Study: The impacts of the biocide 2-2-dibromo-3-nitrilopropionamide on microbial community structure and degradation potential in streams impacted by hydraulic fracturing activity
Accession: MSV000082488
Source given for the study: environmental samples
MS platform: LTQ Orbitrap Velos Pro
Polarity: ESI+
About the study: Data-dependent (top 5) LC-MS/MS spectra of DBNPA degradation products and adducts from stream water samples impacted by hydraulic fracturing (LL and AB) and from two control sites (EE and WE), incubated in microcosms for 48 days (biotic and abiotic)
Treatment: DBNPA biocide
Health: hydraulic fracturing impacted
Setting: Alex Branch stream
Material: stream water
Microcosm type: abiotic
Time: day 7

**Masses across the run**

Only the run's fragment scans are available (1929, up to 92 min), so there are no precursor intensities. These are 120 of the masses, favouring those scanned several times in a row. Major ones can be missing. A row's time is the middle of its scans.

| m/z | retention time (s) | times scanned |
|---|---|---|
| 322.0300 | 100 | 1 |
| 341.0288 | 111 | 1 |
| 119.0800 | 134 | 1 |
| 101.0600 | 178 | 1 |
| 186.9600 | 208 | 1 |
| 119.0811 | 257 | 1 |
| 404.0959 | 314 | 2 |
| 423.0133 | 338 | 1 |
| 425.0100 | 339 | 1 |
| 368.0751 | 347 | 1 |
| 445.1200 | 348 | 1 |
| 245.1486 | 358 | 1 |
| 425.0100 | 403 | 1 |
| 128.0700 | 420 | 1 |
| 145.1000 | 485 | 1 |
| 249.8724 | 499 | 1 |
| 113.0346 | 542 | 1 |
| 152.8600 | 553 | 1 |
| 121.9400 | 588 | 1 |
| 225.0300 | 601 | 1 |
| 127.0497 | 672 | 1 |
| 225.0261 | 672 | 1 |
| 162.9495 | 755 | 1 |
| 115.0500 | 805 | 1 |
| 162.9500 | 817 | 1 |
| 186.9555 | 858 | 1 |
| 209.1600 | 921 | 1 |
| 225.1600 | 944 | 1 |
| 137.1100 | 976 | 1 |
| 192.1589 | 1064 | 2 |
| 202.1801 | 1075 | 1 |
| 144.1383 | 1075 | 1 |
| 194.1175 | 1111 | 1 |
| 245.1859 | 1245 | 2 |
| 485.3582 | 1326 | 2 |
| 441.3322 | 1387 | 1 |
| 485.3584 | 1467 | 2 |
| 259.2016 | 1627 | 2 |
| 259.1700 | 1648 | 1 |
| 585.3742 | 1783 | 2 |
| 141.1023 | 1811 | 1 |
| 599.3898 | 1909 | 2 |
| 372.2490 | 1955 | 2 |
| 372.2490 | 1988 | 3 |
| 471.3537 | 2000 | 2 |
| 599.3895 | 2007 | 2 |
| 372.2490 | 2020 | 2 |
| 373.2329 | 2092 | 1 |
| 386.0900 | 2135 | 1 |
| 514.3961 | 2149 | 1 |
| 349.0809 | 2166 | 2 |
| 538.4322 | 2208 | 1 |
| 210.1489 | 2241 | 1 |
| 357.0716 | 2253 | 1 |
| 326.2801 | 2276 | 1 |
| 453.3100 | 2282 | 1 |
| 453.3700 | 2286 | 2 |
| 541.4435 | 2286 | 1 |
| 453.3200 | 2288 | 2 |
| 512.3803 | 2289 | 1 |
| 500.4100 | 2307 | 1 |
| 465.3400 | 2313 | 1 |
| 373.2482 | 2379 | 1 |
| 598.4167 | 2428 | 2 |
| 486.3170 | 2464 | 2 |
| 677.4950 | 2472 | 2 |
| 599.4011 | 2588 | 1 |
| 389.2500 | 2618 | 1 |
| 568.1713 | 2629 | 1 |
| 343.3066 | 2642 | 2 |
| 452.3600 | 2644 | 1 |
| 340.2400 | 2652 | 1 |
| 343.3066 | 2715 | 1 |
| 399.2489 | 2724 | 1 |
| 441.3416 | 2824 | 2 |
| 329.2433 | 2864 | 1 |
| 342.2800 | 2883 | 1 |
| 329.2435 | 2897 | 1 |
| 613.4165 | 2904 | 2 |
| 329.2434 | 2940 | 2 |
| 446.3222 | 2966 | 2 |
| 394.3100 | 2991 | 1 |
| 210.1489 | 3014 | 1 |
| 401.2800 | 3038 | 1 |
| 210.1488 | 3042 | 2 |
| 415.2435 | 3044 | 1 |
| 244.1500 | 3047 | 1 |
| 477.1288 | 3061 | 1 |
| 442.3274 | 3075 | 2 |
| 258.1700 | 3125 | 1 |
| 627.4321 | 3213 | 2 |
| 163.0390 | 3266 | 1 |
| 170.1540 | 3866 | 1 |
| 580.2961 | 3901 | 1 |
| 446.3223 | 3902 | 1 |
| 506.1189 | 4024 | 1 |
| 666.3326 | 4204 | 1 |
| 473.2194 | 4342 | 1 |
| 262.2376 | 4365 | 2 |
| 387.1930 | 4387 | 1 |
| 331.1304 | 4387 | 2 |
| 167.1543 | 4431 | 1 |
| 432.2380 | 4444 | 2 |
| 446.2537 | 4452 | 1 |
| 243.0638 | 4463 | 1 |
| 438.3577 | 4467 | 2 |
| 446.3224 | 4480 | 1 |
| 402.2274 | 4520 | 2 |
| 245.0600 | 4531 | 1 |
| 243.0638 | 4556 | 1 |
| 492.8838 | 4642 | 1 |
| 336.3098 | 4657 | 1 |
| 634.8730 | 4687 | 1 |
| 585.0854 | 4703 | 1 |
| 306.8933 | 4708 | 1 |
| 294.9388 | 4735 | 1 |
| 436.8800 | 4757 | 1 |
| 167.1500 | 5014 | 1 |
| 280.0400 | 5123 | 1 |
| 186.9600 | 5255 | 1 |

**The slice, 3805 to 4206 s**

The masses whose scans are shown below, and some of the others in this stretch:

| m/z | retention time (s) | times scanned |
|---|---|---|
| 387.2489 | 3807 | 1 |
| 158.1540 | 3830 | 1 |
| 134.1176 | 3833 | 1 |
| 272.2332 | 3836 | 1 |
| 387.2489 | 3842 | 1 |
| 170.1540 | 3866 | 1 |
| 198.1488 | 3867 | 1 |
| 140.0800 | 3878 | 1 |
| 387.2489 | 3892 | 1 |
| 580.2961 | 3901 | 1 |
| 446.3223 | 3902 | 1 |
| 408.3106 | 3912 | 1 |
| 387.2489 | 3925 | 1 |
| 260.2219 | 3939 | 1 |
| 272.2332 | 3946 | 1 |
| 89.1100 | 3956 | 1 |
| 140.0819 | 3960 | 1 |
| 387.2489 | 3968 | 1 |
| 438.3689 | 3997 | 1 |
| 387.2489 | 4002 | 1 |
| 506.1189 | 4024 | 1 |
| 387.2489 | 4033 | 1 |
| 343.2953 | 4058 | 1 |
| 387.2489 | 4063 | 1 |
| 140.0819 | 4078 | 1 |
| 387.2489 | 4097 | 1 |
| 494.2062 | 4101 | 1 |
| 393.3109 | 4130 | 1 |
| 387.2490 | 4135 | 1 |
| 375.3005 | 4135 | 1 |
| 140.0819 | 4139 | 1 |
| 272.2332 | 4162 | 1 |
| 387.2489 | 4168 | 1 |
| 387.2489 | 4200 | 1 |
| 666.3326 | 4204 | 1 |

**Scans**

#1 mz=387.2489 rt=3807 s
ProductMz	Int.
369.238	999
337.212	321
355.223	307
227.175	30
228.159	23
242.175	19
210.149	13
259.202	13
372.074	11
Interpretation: Likely formula C19H34N2O6 ([M+H]+, ion C19H35N2O6+). (p = 0.99).
Peaks:
- 369.238 C19H33N2O5+ (H2O lost)
- 355.223 C18H31N2O5+ (CH4O lost)
- 337.212 C18H29N2O4+
Ranked candidates for C19H34N2O6 [M+H]+:
- COC(=O)CCCCC(=O)NCCCCCCNC(=O)CCCCC(=O)O (in silico), p=14%
- other, p=86%

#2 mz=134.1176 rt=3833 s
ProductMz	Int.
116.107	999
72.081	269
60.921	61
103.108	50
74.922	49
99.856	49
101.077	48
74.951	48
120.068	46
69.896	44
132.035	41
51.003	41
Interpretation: Likely formula C6H15NO2 ([M+H]+, ion C6H16NO2+). (p = 0.97).
Peaks:
- 116.107 C6H14NO+ (H2O lost)
- 72.081 C4H10N+ (C2H6O2 lost)
Ranked candidates for C6H15NO2 [M+H]+:
- Ethyl diethanolamine, CCN(CCO)CCO, p=26%
- 1-(3-hydroxypropylamino)propan-2-ol, CC(O)CNCCCO (in silico), p=8%
- Diisopropanolamine, CC(O)CNCC(C)O, p=6%
- other, p=60%

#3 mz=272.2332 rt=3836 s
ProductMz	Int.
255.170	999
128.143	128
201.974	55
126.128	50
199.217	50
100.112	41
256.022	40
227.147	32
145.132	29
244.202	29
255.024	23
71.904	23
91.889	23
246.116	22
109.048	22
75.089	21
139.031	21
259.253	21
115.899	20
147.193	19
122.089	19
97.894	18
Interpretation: No formula scored well. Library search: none.

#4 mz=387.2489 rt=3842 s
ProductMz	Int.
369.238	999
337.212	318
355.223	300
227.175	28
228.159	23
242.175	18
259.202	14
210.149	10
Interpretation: Likely formula C19H34N2O6 ([M+H]+, ion C19H35N2O6+). (p = 0.99).
Peaks:
- 369.238 C19H33N2O5+ (H2O lost)
- 355.223 C18H31N2O5+ (CH4O lost)
- 337.212 C18H29N2O4+
Ranked candidates for C19H34N2O6 [M+H]+:
- COC(=O)CCCCC(=O)NCCCCCCNC(=O)CCCCC(=O)O (in silico), p=14%
- other, p=86%

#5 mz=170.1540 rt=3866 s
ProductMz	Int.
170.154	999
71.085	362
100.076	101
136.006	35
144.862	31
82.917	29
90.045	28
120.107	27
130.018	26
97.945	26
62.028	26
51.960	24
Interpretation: The ion is C10H20NO+. May be an in-source fragment. (p = 0.97).
Peaks:
- 170.154 precursor
- 100.076 C5H10NO+ (C5H10 lost)
- 71.085 C5H11+ (C5H9NO lost)

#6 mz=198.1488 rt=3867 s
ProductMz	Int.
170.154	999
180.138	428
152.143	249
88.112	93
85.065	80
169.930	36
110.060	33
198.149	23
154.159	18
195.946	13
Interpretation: The ion is C11H20NO2+. (p = 0.99).
Peaks:
- 198.149 precursor
- 180.138 C11H18NO+ (H2O lost)
- 170.154 C10H20NO+ (CO lost)
- 152.143 C10H18N+ (CH2O2 lost)
- 88.112 C5H14N+ (C6H6O2 lost)
- 85.065 C5H9O+ (C6H11NO lost)

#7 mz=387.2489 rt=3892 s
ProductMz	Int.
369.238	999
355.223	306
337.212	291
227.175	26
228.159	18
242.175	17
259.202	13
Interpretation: Likely formula C19H34N2O6 ([M+H]+, ion C19H35N2O6+). (p = 0.99).
Peaks:
- 369.238 C19H33N2O5+ (H2O lost)
- 355.223 C18H31N2O5+ (CH4O lost)
- 337.212 C18H29N2O4+
Ranked candidates for C19H34N2O6 [M+H]+:
- COC(=O)CCCCC(=O)NCCCCCCNC(=O)CCCCC(=O)O (in silico), p=14%
- other, p=86%

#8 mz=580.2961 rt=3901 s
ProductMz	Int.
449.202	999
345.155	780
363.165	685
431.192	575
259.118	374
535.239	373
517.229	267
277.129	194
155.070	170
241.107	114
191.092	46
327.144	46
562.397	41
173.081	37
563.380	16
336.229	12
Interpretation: Likely formula C26H42O13 ([M+NH4]+, ion C26H46NO13+). (p = 0.88). Class: Carboxylic acids and derivatives.
Peaks:
- 535.239 C24H39O13+ (C2H7N lost)
- 517.229 C24H37O12+
- 449.202 C20H33O11+ (C6H13NO2 lost)
- 431.192 C20H31O10+ (C6H15NO3 lost)
- 363.165 C16H27O9+
- 345.155 C16H25O8+
- 327.144 C16H23O7+
- 277.129 C12H21O7+
- 259.118 C12H19O6+
- 241.107 C12H17O5+
- 191.092 C8H15O5+
- 155.070 C8H11O3+
Ranked candidates for C26H42O13 [M+NH4]+:
- CCOC(=O)CC(C)OC(=O)CC(C)OC(=O)CC(C)OC(=O)CC(C)OC(=O)CC(C)OC(=O)CC(C)O (in silico), p=18%
- other, p=82%

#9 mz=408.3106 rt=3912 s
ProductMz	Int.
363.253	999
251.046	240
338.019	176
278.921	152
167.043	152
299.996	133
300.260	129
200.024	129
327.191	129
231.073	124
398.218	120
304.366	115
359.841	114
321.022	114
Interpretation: Best ion formula, uncertain: C24H42NO4+.

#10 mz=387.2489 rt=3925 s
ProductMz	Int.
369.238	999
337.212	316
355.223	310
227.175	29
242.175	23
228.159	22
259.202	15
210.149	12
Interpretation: Likely formula C19H34N2O6 ([M+H]+, ion C19H35N2O6+). (p = 0.99).
Peaks:
- 369.238 C19H33N2O5+ (H2O lost)
- 355.223 C18H31N2O5+ (CH4O lost)
- 337.212 C18H29N2O4+
Ranked candidates for C19H34N2O6 [M+H]+:
- COC(=O)CCCCC(=O)NCCCCCCNC(=O)CCCCC(=O)O (in silico), p=14%
- other, p=86%

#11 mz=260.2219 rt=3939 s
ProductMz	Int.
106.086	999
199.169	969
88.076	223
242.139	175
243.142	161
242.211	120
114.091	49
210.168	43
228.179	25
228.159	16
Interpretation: [M+H]+ of C14H29NO3; a weak lead is N,N-bis(2-hydroxyethyl)decanamide, CCCCCCCCCC(=O)N(CCO)CCO or something close to it. (p = 0.52). Class: Fatty Acyls.
Peaks:
- 242.211 C14H28NO2+ (H2O lost)
- 199.169 C12H23O2+ (C2H7NO lost)
- 114.091 C6H12NO+ (C8H18O2 lost)
- 106.086 C4H12NO2+ (C10H18O lost)
- 88.076 C4H10NO+ (C10H20O2 lost)
Ranked candidates for C14H29NO3 [M+H]+:
- N,N-bis(2-hydroxyethyl)decanamide, CCCCCCCCCC(=O)N(CCO)CCO, p=44%
- other, p=56%

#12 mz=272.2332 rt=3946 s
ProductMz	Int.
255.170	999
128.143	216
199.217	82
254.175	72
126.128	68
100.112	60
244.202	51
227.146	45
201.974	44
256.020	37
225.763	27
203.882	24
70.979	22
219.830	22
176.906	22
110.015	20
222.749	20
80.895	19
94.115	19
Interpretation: No formula scored well. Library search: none.

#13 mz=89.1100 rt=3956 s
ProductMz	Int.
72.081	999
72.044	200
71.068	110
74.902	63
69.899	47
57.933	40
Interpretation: No formula scored well. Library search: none.

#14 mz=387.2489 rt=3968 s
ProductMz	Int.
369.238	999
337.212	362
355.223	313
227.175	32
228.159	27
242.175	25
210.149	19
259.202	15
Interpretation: Likely formula C19H34N2O6 ([M+H]+, ion C19H35N2O6+). (p = 0.99).
Peaks:
- 369.238 C19H33N2O5+ (H2O lost)
- 355.223 C18H31N2O5+ (CH4O lost)
- 337.212 C18H29N2O4+
Ranked candidates for C19H34N2O6 [M+H]+:
- COC(=O)CCCCC(=O)NCCCCCCNC(=O)CCCCC(=O)O (in silico), p=14%
- other, p=86%

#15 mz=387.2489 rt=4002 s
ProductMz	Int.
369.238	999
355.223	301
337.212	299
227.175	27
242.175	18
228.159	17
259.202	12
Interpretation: Likely formula C19H34N2O6 ([M+H]+, ion C19H35N2O6+). (p = 0.99).
Peaks:
- 369.238 C19H33N2O5+ (H2O lost)
- 355.223 C18H31N2O5+ (CH4O lost)
- 337.212 C18H29N2O4+
Ranked candidates for C19H34N2O6 [M+H]+:
- COC(=O)CCCCC(=O)NCCCCCCNC(=O)CCCCC(=O)O (in silico), p=14%
- other, p=86%

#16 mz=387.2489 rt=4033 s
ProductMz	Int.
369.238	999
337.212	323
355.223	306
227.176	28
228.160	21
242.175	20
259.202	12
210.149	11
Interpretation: Likely formula C19H34N2O6 ([M+H]+, ion C19H35N2O6+). (p = 0.99).
Peaks:
- 369.238 C19H33N2O5+ (H2O lost)
- 355.223 C18H31N2O5+ (CH4O lost)
- 337.212 C18H29N2O4+
Ranked candidates for C19H34N2O6 [M+H]+:
- COC(=O)CCCCC(=O)NCCCCCCNC(=O)CCCCC(=O)O (in silico), p=14%
- other, p=86%

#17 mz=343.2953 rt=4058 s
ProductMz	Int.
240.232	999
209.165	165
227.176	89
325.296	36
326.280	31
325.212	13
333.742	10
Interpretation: The ion is C19H39N2O3+. (p = 0.99). Class: Carboxylic acids and derivatives.
Peaks:
- 240.232 C15H30NO+ (C4H9NO2 lost)
- 227.176 C12H23N2O2+ (C7H16O lost)

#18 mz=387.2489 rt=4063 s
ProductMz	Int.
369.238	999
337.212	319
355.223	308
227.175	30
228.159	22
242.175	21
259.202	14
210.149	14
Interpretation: Likely formula C19H34N2O6 ([M+H]+, ion C19H35N2O6+). (p = 0.99).
Peaks:
- 369.238 C19H33N2O5+ (H2O lost)
- 355.223 C18H31N2O5+ (CH4O lost)
- 337.212 C18H29N2O4+
Ranked candidates for C19H34N2O6 [M+H]+:
- COC(=O)CCCCC(=O)NCCCCCCNC(=O)CCCCC(=O)O (in silico), p=14%
- other, p=86%

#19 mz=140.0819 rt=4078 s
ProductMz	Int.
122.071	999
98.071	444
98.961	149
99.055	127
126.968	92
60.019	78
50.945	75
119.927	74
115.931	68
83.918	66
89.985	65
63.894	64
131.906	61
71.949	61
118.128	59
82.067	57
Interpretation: Best ion formula, uncertain: C6H10N3O+. The call may need more than this one scan. (p = 0.60).
Peaks:
- 122.071 C6H8N3+ (H2O lost)
- 99.055 C4H7N2O+ (C2H3N lost)
- 98.071 C4H8N3+ (C2H2O lost)

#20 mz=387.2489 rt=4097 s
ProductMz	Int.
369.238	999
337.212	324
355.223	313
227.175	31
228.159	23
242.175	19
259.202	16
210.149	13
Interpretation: Likely formula C19H34N2O6 ([M+H]+, ion C19H35N2O6+). (p = 0.99).
Peaks:
- 369.238 C19H33N2O5+ (H2O lost)
- 355.223 C18H31N2O5+ (CH4O lost)
- 337.212 C18H29N2O4+
Ranked candidates for C19H34N2O6 [M+H]+:
- COC(=O)CCCCC(=O)NCCCCCCNC(=O)CCCCC(=O)O (in silico), p=14%
- other, p=86%

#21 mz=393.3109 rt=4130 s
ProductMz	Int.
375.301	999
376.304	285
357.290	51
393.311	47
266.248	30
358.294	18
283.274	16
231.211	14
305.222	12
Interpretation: The ion is C23H41N2O3+. (p = 0.99).
Peaks:
- 393.311 precursor
- 375.301 C23H39N2O2+ (H2O lost)
- 357.290 C23H37N2O+ (2 H2O lost)

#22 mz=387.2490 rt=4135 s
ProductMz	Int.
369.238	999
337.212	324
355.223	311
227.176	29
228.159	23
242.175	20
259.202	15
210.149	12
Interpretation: Likely formula C19H34N2O6 ([M+H]+, ion C19H35N2O6+). (p = 0.99).
Peaks:
- 369.238 C19H33N2O5+ (H2O lost)
- 355.223 C18H31N2O5+ (CH4O lost)
- 337.212 C18H29N2O4+
Ranked candidates for C19H34N2O6 [M+H]+:
- COC(=O)CCCCC(=O)NCCCCCCNC(=O)CCCCC(=O)O (in silico), p=14%
- other, p=86%

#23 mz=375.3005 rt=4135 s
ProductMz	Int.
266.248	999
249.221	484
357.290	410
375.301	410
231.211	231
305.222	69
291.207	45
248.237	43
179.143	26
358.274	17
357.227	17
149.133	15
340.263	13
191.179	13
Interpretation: The ion is C23H39N2O2+. (p = 0.99).
Peaks:
- 375.301 precursor
- 357.290 C23H37N2O+ (H2O lost)
- 305.222 C18H29N2O2+ (C5H10 lost)
- 291.207 C17H27N2O2+ (C6H12 lost)
- 266.248 C17H32NO+ (C6H7NO lost)
- 249.221 C17H29O+ (C6H10N2O lost)
- 248.237 C17H30N+ (C6H9NO2 lost)
- 231.211 C17H27+ (C6H12N2O2 lost)

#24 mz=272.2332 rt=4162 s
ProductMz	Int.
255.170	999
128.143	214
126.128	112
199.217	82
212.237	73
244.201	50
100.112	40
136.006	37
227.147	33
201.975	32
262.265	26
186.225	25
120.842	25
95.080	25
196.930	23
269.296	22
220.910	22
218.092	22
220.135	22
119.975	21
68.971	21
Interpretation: No formula scored well. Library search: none.

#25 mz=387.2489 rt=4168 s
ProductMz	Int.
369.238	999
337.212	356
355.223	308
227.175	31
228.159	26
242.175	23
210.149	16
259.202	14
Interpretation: Likely formula C19H34N2O6 ([M+H]+, ion C19H35N2O6+). (p = 0.99).
Peaks:
- 369.238 C19H33N2O5+ (H2O lost)
- 355.223 C18H31N2O5+ (CH4O lost)
- 337.212 C18H29N2O4+
Ranked candidates for C19H34N2O6 [M+H]+:
- COC(=O)CCCCC(=O)NCCCCCCNC(=O)CCCCC(=O)O (in silico), p=14%
- other, p=86%

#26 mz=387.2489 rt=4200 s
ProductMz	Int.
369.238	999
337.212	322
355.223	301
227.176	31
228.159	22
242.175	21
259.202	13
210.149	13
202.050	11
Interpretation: Likely formula C19H34N2O6 ([M+H]+, ion C19H35N2O6+). (p = 0.99).
Peaks:
- 369.238 C19H33N2O5+ (H2O lost)
- 355.223 C18H31N2O5+ (CH4O lost)
- 337.212 C18H29N2O4+
Ranked candidates for C19H34N2O6 [M+H]+:
- COC(=O)CCCCC(=O)NCCCCCCNC(=O)CCCCC(=O)O (in silico), p=14%
- other, p=86%

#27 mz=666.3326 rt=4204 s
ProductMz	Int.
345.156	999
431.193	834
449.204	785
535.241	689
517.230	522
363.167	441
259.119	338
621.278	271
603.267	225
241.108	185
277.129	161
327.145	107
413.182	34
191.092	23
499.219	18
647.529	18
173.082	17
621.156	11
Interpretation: The ion is C30H52NO15+. (p = 0.91). Class: Carboxylic acids and derivatives.
Peaks:
- 621.278 C28H45O15+ (C2H7N lost)
- 603.267 C28H43O14+
- 449.204 C20H33O11+
- 431.193 C20H31O10+
- 363.167 C16H27O9+
- 345.156 C16H25O8+
- 327.145 C16H23O7+
- 277.129 C12H21O7+
- 259.119 C12H19O6+
- 241.108 C12H17O5+

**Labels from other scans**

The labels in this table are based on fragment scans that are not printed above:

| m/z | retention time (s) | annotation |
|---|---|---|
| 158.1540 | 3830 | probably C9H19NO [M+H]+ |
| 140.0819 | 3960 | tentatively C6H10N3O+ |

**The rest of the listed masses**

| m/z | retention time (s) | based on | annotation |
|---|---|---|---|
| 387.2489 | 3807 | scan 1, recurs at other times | probably C19H34N2O6 [M+H]+ (perhaps background, or a peak's tail) |
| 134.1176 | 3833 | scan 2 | probably C6H15NO2 [M+H]+ |
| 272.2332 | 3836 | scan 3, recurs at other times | unknown (perhaps background, or a peak's tail) |
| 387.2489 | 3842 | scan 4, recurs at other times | probably C19H34N2O6 [M+H]+ (perhaps background, or a peak's tail) |
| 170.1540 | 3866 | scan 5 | probably C10H20NO+ |
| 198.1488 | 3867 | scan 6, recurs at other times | C11H20NO2+ (perhaps background, or a peak's tail) |
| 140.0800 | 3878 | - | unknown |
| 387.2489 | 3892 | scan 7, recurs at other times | probably C19H34N2O6 [M+H]+ (perhaps background, or a peak's tail) |
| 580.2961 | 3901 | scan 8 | probably C26H42O13 [M+NH4]+ |
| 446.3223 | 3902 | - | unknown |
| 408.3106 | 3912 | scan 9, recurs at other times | tentatively C24H42NO4+ (perhaps background, or a peak's tail) |
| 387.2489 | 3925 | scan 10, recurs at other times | probably C19H34N2O6 [M+H]+ (perhaps background, or a peak's tail) |
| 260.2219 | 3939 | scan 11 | tentatively N,N-bis(2-hydroxyethyl)decanamide or an isomer, C14H29NO3 [M+H]+, usually a lab contaminant |
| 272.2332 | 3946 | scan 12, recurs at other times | unknown (perhaps background, or a peak's tail) |
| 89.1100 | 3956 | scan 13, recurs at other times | unknown (perhaps background, or a peak's tail) |
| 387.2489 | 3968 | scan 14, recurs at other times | probably C19H34N2O6 [M+H]+ (perhaps background, or a peak's tail) |
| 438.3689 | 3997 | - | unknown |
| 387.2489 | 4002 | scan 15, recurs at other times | probably C19H34N2O6 [M+H]+ (perhaps background, or a peak's tail) |
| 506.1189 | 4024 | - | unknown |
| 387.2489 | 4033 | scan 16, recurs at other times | probably C19H34N2O6 [M+H]+ (perhaps background, or a peak's tail) |
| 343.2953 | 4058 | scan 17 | C19H39N2O3+ |
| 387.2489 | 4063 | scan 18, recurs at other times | probably C19H34N2O6 [M+H]+ (perhaps background, or a peak's tail) |
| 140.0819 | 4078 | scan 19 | tentatively C6H10N3O+ |
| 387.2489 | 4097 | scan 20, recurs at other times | probably C19H34N2O6 [M+H]+ (perhaps background, or a peak's tail) |
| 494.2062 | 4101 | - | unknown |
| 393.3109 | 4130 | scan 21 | C23H41N2O3+ |
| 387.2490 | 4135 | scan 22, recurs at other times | probably C19H34N2O6 [M+H]+ (perhaps background, or a peak's tail) |
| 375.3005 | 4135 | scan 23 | C23H39N2O2+ |
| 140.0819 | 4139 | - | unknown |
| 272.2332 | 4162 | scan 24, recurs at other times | unknown (perhaps background, or a peak's tail) |
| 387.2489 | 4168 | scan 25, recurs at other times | probably C19H34N2O6 [M+H]+ (perhaps background, or a peak's tail) |
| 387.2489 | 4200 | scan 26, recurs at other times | probably C19H34N2O6 [M+H]+ (perhaps background, or a peak's tail) |
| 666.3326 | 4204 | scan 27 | C30H52NO15+ |